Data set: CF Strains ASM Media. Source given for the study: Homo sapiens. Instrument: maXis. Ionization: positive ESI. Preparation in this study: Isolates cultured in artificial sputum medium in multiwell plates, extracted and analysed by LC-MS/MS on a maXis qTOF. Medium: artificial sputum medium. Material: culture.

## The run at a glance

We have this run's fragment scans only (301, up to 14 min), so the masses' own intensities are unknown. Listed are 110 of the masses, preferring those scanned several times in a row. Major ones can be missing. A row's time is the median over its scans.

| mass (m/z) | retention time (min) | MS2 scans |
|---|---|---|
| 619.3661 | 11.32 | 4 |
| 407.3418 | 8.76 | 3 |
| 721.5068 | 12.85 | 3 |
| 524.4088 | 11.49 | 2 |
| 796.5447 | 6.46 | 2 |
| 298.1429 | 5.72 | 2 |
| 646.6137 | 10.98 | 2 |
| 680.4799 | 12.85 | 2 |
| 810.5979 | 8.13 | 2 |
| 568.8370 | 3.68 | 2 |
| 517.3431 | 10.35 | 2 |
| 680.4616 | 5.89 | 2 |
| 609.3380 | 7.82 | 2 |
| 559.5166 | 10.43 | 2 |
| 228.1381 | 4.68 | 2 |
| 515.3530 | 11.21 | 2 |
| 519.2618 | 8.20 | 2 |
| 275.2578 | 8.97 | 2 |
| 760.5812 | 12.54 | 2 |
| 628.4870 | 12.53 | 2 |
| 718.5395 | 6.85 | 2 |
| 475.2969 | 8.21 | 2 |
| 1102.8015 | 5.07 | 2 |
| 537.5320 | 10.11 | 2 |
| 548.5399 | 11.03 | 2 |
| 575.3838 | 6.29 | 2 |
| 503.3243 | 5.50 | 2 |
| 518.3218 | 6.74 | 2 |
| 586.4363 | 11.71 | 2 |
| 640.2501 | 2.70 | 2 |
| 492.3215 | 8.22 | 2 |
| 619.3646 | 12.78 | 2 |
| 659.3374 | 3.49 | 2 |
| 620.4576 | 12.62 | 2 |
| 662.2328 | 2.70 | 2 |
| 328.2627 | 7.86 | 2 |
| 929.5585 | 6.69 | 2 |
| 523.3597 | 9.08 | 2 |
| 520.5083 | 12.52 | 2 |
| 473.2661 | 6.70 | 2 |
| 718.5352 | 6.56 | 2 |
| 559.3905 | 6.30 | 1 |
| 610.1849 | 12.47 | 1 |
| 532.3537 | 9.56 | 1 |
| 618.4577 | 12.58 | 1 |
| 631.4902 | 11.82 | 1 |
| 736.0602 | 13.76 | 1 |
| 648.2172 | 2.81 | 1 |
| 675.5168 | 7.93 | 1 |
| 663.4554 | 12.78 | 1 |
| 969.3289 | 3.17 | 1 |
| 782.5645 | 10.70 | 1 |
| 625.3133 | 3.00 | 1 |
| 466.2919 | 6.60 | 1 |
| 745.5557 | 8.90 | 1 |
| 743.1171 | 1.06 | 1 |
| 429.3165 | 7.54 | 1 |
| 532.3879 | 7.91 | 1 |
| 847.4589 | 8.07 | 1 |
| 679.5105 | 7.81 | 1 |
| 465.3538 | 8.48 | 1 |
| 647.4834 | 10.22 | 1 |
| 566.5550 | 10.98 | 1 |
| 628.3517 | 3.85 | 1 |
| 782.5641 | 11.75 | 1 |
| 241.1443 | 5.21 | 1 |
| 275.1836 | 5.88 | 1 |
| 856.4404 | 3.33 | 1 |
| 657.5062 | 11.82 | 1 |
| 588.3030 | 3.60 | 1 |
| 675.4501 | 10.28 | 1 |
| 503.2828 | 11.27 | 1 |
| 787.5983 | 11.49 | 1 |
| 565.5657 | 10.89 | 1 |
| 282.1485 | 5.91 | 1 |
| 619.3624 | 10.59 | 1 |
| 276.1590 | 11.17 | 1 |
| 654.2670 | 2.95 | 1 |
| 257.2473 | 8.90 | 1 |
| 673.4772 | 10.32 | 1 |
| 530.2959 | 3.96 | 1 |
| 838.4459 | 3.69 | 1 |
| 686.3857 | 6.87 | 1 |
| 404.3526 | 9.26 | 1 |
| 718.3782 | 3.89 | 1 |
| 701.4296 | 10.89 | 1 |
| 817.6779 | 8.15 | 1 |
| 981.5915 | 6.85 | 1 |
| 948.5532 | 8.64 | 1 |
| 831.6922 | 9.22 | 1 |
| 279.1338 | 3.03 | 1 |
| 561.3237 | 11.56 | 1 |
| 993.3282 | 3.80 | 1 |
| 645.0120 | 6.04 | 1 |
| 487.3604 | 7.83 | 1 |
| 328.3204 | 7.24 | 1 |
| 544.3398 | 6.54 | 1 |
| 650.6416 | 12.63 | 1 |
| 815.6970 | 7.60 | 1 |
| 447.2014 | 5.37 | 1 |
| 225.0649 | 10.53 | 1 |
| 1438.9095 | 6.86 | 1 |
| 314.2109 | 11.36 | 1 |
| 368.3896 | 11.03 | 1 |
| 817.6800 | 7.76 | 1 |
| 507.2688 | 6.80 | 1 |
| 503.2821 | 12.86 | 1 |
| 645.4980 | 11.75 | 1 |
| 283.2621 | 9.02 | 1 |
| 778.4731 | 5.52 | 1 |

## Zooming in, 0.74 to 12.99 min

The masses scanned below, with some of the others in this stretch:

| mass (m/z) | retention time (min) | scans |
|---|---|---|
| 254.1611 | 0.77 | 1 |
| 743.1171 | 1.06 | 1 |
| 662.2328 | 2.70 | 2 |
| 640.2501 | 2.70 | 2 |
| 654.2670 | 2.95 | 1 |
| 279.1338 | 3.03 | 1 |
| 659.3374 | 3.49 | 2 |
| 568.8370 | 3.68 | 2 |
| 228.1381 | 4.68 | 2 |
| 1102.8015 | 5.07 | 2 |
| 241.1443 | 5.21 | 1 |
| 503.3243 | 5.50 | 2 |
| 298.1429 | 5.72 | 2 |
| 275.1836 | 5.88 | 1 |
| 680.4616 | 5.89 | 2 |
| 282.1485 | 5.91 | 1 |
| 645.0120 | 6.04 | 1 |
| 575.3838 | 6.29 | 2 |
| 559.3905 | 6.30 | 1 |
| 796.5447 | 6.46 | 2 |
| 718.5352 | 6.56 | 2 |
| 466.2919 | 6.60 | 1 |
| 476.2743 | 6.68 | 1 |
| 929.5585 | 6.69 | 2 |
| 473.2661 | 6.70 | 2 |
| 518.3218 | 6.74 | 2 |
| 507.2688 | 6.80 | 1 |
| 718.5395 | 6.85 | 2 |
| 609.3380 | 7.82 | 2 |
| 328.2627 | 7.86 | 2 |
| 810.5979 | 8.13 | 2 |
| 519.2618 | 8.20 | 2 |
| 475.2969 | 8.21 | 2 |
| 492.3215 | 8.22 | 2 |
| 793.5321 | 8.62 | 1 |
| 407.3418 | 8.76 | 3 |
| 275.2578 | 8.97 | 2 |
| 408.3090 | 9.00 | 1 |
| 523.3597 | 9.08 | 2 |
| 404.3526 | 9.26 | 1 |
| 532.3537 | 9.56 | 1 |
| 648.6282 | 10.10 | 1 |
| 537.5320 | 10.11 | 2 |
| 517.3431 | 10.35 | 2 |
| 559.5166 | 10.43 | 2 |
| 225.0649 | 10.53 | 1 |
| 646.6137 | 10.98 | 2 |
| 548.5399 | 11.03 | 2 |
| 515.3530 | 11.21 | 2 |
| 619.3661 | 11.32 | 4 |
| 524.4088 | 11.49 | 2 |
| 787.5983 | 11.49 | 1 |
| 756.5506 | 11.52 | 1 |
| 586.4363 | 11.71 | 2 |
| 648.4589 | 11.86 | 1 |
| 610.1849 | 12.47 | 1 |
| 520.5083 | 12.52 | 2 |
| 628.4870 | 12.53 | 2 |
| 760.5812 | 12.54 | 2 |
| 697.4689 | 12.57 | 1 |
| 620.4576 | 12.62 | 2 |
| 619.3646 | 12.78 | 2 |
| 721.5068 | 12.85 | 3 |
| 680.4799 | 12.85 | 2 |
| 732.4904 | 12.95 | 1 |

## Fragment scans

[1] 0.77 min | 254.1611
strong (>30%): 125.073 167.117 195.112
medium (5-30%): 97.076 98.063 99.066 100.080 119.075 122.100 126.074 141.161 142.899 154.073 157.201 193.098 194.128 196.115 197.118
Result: Ion formula probably C10H24NO6+. The call may need more than this one scan. Much of the strong signal is not assigned to this ion.

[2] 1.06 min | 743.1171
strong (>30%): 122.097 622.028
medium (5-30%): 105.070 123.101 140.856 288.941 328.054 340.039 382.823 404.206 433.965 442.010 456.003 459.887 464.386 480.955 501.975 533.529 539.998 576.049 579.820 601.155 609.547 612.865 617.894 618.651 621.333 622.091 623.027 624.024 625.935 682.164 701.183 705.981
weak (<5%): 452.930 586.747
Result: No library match. No confident formula. By mass alone: 122.097 C8H12N+, 105.070 C8H9+.

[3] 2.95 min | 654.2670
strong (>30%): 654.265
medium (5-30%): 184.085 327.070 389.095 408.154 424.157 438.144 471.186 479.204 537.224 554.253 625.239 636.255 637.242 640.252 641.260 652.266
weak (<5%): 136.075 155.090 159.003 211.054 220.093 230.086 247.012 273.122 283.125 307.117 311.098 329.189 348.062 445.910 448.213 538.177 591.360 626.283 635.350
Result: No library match. Formula candidates: C31H45NO12P+ 0.59; C33H40N3O11+ 0.29. Assuming C31H45NO12P+: assigned product ions: 640.252 C30H43NO12P+, 637.242 C31H42O12P+, 636.255 C31H43NO11P+, 625.239 C30H42O12P+, 554.253 C27H41NO9P+, 537.224 C27H38O9P+, 448.213 C20H35NO8P+, 348.062 C16H15NO6P+, 136.075 C8H10NO+. Losses from the precursor: NH3 to 637.242, H2O to 636.255.

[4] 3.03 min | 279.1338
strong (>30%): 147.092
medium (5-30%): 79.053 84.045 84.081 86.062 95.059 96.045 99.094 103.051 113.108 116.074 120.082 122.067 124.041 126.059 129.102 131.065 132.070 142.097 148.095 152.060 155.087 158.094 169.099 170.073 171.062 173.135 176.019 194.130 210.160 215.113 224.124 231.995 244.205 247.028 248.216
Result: Ion formula probably C14H19N2O4+. Estimated probability 0.69. Class: Nucleoside and nucleotide analogues.
Peaks: m/z 79.053 C6H7+; m/z 84.045 C4H6NO+ loss of C10H13NO3; m/z 84.081 C5H10N+ loss of C9H9NO4; m/z 95.059 C5H7N2+ loss of C9H12O4; m/z 96.045 C5H6NO+ loss of C9H13NO3; m/z 103.051 C3H7N2O2+ loss of C11H12O2; m/z 113.108 C6H13N2+ loss of C8H6O4; m/z 120.082 C8H10N+ loss of C6H9NO4; m/z 124.041 C6H6NO2+ loss of C8H13NO2; m/z 129.102 C6H13N2O+ loss of C8H6O3; m/z 147.092 C9H11N2+ loss of C5H8O4
Structure candidates for C14H18N2O4 [M+H]+, most likely first: alpha-ribazole, Cc1cc2ncn(C3OC(CO)C(O)C3O)c2cc1C 0.50; other 0.50

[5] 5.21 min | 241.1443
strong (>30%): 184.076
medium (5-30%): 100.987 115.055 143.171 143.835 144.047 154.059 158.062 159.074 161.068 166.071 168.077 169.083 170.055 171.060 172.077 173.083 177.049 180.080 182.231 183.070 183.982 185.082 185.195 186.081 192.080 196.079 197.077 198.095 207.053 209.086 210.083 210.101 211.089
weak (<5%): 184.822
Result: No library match. No confident formula.

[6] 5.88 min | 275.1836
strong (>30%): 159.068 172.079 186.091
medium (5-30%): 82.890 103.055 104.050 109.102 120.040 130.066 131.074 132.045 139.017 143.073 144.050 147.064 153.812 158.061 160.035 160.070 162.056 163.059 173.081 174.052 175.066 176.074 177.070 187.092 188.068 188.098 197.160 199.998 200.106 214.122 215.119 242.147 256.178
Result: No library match. No confident formula. By mass alone: 109.102 C8H13+, 103.055 C8H7+.

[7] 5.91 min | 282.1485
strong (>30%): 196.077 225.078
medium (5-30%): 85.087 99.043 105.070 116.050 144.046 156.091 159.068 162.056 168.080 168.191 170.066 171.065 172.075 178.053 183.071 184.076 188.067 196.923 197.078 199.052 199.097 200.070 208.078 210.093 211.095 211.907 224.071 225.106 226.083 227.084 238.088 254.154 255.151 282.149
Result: Likely formula C18H19NO2 ([M+H]+, ion C18H20NO2+). Estimated probability 0.79.
Peaks: m/z 105.070 C8H9+ loss of C10H11NO2; m/z 116.050 C8H6N+ loss of C10H14O2; m/z 144.046 C9H6NO+ loss of C9H14O; m/z 162.056 C9H8NO2+ loss of C9H12; m/z 168.080 C12H10N+ loss of C6H10O2; m/z 172.075 C11H10NO+ loss of C7H10O; m/z 184.076 C12H10NO+ loss of C6H10O; m/z 196.077 C13H10NO+ loss of C5H10O; m/z 200.070 C12H10NO2+ loss of C6H10; m/z 210.093 C14H12NO+ loss of C4H8O; m/z 224.071 C14H10NO2+ loss of C4H10; m/z 238.088 C15H12NO2+ loss of C3H8; m/z 254.154 C17H20NO+ loss of CO; m/z 282.149 C18H20NO2+ (precursor)

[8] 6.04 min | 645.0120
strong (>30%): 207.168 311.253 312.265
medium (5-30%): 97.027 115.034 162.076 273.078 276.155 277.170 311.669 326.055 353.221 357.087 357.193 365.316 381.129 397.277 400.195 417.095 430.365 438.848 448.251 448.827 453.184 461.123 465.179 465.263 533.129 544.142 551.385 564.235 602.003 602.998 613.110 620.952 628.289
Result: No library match. No confident formula. Losses from the precursor: C2H2O to 602.998, HNCO to 602.003.

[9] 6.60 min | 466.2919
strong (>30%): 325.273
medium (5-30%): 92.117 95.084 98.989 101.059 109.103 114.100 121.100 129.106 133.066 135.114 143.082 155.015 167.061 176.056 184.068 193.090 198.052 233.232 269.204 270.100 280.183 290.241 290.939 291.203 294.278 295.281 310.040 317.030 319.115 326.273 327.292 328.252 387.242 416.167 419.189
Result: Composition C22H45NO7P+; not identified further. Estimated probability 0.98. Class: Glycerophospholipids.
Peaks: m/z 95.084 C7H11+; m/z 101.059 C5H9O2+; m/z 121.100 C9H13+; m/z 133.066 C9H9O+; m/z 198.052 C5H13NO5P+; m/z 294.278 C19H36NO+ loss of C3H9O6P; m/z 325.273 C20H37O3+ loss of C2H8NO4P; m/z 327.292 C20H39O3+ loss of C2H6NO4P

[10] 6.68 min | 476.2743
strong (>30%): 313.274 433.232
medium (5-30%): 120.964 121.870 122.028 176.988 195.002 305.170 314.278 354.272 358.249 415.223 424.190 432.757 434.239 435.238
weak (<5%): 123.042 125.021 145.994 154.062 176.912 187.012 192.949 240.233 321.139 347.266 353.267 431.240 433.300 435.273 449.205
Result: Level 3: C21H44NO7P | [M+Na]+ | LPE 16:0 or isomer. Belongs to lysophosphatidylethanolamine.
Peaks: m/z 195.002 C3H9NaO6P+; m/z 313.274 C19H37O3+ loss of C2H7NNaO4P; m/z 353.267 C19H38NaO4+ loss of C2H6NO3P; m/z 415.223 C19H37NaO6P+ loss of C2H7NO; m/z 433.232 C19H39NaO7P+ loss of C2H5N

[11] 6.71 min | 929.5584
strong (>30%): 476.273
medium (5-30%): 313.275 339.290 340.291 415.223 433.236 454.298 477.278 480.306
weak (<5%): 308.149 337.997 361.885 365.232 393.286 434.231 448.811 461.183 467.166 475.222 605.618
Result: Elutes with scan 10, and the two masses fit one molecule, C21H44NO7P, as [M+Na]+ there and [2M+Na]+ here. That would make the ion C42H88N2NaO14P2+.

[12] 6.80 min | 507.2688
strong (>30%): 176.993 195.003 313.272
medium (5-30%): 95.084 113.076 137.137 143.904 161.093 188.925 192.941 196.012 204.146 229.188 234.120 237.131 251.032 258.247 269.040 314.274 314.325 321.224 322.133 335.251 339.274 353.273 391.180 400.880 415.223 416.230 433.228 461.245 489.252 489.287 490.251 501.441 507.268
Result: A weak lead: LPG 16:0, C22H45O9P, [M+Na]+. Estimated probability 0.62.
Peaks: m/z 195.003 C3H9NaO6P+; m/z 237.131 C10H21O6+; m/z 313.272 C19H37O3+ loss of C3H8NaO6P; m/z 507.268 C22H45NaO9P+ (precursor)

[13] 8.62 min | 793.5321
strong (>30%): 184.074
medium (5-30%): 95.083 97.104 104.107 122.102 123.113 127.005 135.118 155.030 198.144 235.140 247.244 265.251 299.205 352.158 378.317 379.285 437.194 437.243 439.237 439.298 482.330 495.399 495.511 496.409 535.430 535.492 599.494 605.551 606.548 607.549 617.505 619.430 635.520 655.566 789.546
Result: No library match. No confident formula. By mass alone: 135.118 C10H15+, 104.107 C5H14NO+.

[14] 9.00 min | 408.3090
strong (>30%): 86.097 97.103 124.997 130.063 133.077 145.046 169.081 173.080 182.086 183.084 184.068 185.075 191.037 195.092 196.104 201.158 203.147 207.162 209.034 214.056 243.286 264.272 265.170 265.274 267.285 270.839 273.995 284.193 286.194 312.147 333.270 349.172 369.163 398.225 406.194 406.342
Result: Ion formula probably C24H42NO4+. This scan alone may not settle the call.

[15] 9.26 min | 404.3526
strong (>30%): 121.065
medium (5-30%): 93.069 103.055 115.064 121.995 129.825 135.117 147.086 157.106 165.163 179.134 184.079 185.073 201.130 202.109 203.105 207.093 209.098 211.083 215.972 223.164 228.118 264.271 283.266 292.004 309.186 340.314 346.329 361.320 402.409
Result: Likely formula C26H45NO2 ([M+H]+, ion C26H46NO2+). Estimated probability 0.81.
Peaks: m/z 93.069 C7H9+; m/z 103.055 C8H7+; m/z 121.065 C8H9O+; m/z 135.117 C10H15+; m/z 165.163 C12H21+; m/z 203.105 C13H15O2+
Structure candidates for C26H45NO2 [M+H]+, most likely first: N-[(4-methoxyphenyl)methyl]octadecanamide, CCCCCCCCCCCCCCCCCC(=O)NCc1ccc(OC)cc1 0.20; CCCCCCCCCCCCCCCCCC(=O)NCCc1cccc(O)c1 (in silico) 0.05; other 0.75

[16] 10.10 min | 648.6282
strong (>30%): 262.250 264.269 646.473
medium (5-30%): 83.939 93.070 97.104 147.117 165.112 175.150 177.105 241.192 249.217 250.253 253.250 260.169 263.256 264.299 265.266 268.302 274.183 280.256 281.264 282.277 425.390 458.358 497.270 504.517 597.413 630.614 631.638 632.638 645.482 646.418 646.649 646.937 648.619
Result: Fragments are those of a ceramide. Mass fits Cer 42:2;O2, C42H81NO3, as [M+H]+. Sum composition; the individual chains are not resolved.
Peaks: m/z 93.070 C7H9+; m/z 147.117 C11H15+; m/z 250.253 C17H32N+; m/z 264.269 C18H34N+; m/z 268.302 C18H38N+; m/z 282.277 C18H36NO+; m/z 504.517 C34H66NO+ loss of C8H16O2; m/z 630.614 C42H80NO2+ loss of H2O

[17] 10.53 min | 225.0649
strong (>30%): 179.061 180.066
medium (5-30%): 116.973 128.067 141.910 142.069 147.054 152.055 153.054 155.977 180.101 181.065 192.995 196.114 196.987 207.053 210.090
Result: Tentatively phenazine-1-carboxylic acid, O=C(O)c1cccc2nc3ccccc3nc12 (C13H8N2O2, [M+H]+). Much of the strong signal is not assigned to this ion.

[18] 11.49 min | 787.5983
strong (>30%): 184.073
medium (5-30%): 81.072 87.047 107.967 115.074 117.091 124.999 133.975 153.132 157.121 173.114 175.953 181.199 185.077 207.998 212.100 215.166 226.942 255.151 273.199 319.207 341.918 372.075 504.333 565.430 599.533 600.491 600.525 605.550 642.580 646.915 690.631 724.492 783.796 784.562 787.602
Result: Ion formula probably C43H84N2O8P+.
Peaks: m/z 117.091 C6H13O2+; m/z 184.073 C5H15NO4P+; m/z 319.207 C23H27O+; m/z 565.430 C29H62N2O6P+; m/z 642.580 C42H76NO3+; m/z 787.602 C43H84N2O8P+ (precursor)

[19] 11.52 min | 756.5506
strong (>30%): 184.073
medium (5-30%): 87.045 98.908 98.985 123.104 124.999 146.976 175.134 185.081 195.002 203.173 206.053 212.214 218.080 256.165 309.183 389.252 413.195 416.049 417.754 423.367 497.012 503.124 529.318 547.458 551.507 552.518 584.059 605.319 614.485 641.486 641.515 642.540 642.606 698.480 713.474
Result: [M+H]+ of PC 34:3, C42H78NO8P (rule-based lipid annotation).
Peaks: m/z 87.045 C4H7O2+; m/z 98.985 H4O4P+; m/z 124.999 C2H6O4P+; m/z 175.134 C9H19O3+; m/z 184.073 C5H15NO4P+; m/z 185.081 C9H13O4+; m/z 552.518 C38H66NO+; m/z 698.480 C38H69NO8P+ loss of C4H10

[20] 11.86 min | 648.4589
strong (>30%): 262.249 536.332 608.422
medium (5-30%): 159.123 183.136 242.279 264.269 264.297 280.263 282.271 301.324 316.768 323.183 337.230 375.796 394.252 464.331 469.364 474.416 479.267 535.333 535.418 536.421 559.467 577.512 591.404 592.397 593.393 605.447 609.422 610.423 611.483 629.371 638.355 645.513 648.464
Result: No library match. No confident formula. Losses from the precursor: C4H8 to 592.397.

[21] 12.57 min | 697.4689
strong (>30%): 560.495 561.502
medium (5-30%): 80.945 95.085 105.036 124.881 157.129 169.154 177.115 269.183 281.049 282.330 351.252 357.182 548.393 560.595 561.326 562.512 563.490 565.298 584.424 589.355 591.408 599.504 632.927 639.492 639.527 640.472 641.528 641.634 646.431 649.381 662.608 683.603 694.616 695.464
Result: Ion formula probably C42H65O8+. Estimated probability 0.54.
Peaks: m/z 95.085 C7H11+; m/z 351.252 C21H35O4+; m/z 591.408 C38H55O5+ loss of C4H10O3

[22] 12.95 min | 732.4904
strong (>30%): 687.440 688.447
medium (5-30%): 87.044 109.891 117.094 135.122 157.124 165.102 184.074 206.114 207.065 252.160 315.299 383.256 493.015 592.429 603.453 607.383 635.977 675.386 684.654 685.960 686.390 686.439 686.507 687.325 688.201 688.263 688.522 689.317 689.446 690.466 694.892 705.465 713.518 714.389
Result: A weak lead: PC O-34:8, C42H70NO7P, [M+H]+. This scan alone may not settle the call. Estimated probability 0.65.
Peaks: m/z 87.044 C4H7O2+; m/z 207.065 C11H11O4+; m/z 252.160 C14H22NO3+; m/z 592.429 C31H63NO7P+ loss of C11H8; m/z 603.453 C37H64O4P+ loss of C5H7NO3; m/z 687.440 C40H64O7P+ loss of C2H7N

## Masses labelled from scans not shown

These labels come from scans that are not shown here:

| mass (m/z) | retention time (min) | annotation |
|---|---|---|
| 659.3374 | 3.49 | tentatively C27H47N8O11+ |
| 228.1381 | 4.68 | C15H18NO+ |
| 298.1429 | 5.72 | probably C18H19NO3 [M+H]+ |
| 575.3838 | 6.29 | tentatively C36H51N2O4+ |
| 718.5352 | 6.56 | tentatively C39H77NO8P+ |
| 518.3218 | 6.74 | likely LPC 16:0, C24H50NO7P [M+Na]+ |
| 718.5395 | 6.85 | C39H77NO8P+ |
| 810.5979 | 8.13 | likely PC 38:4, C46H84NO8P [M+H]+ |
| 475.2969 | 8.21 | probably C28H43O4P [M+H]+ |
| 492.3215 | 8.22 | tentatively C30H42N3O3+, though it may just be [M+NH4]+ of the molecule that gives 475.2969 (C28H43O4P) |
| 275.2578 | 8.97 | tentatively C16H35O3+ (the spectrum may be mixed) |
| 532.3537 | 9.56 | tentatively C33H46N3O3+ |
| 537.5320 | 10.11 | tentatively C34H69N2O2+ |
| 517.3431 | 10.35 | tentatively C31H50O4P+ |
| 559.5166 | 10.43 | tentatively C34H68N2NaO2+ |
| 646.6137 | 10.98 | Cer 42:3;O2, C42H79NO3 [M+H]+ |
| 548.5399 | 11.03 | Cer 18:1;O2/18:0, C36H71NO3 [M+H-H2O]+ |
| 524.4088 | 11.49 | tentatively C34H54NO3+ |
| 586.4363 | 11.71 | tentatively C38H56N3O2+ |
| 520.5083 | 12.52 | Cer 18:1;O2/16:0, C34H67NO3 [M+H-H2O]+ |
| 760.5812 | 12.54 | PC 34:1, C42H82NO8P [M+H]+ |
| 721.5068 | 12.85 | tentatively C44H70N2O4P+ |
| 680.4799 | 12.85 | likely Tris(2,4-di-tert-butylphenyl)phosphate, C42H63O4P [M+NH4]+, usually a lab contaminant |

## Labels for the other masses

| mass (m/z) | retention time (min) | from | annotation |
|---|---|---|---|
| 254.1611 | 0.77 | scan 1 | tentatively C10H24NO6+ (the spectrum may be mixed) |
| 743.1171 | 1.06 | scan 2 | unknown |
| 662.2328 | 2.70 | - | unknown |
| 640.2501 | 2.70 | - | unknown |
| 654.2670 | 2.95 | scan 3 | unknown |
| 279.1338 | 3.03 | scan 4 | tentatively C14H19N2O4+ |
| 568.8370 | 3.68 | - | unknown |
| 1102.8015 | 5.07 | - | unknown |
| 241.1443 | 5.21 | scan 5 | unknown |
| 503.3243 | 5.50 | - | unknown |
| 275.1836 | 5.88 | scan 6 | unknown |
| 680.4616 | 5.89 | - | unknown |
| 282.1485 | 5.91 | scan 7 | probably C18H19NO2 [M+H]+ |
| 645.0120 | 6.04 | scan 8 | unknown |
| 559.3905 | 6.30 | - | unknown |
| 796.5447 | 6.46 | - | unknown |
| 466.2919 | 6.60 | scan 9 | C22H45NO7P+ |
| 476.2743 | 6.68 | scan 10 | tentatively LPE 16:0 or an isomer, C21H44NO7P [M+Na]+ |
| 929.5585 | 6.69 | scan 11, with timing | probably [2M+Na]+ of the molecule that gives 476.2743 (tentatively LPE 16:0 or an isomer) |
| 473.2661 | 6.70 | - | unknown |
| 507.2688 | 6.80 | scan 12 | tentatively LPG 16:0, C22H45O9P [M+Na]+ |
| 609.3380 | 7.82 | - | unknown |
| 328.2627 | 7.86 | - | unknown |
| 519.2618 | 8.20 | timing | probably [M+2Na-H]+ of the molecule that gives 475.2969 (C28H43O4P) |
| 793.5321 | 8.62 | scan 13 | unknown |
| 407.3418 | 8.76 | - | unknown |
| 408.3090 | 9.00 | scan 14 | tentatively C24H42NO4+ |
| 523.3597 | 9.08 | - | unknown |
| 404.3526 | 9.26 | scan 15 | probably C26H45NO2 [M+H]+ |
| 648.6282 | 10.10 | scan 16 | Cer 42:2;O2, C42H81NO3 [M+H]+ |
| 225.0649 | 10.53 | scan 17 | tentatively phenazine-1-carboxylic acid, C13H8N2O2 [M+H]+ (the spectrum may be mixed) |
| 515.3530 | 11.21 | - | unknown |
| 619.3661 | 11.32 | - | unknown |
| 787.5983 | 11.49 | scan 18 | tentatively C43H84N2O8P+ |
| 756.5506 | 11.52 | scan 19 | PC 34:3, C42H78NO8P [M+H]+ |
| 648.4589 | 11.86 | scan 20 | unknown |
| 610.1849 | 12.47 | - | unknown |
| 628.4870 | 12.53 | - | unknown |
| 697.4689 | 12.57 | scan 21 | tentatively C42H65O8+ |
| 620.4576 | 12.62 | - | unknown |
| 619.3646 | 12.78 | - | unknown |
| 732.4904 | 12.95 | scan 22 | tentatively PC O-34:8, C42H70NO7P [M+H]+ |

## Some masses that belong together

- At 6.68 min, 2 masses probably come from one molecule, tentatively LPE 16:0 or an isomer (C21H44NO7P): 476.2743 [M+Na]+ and 929.5585 [2M+Na]+.
- At 8.21 min, 2 masses probably come from one molecule, C28H43O4P: 475.2969 [M+H]+ and 519.2618 [M+2Na-H]+.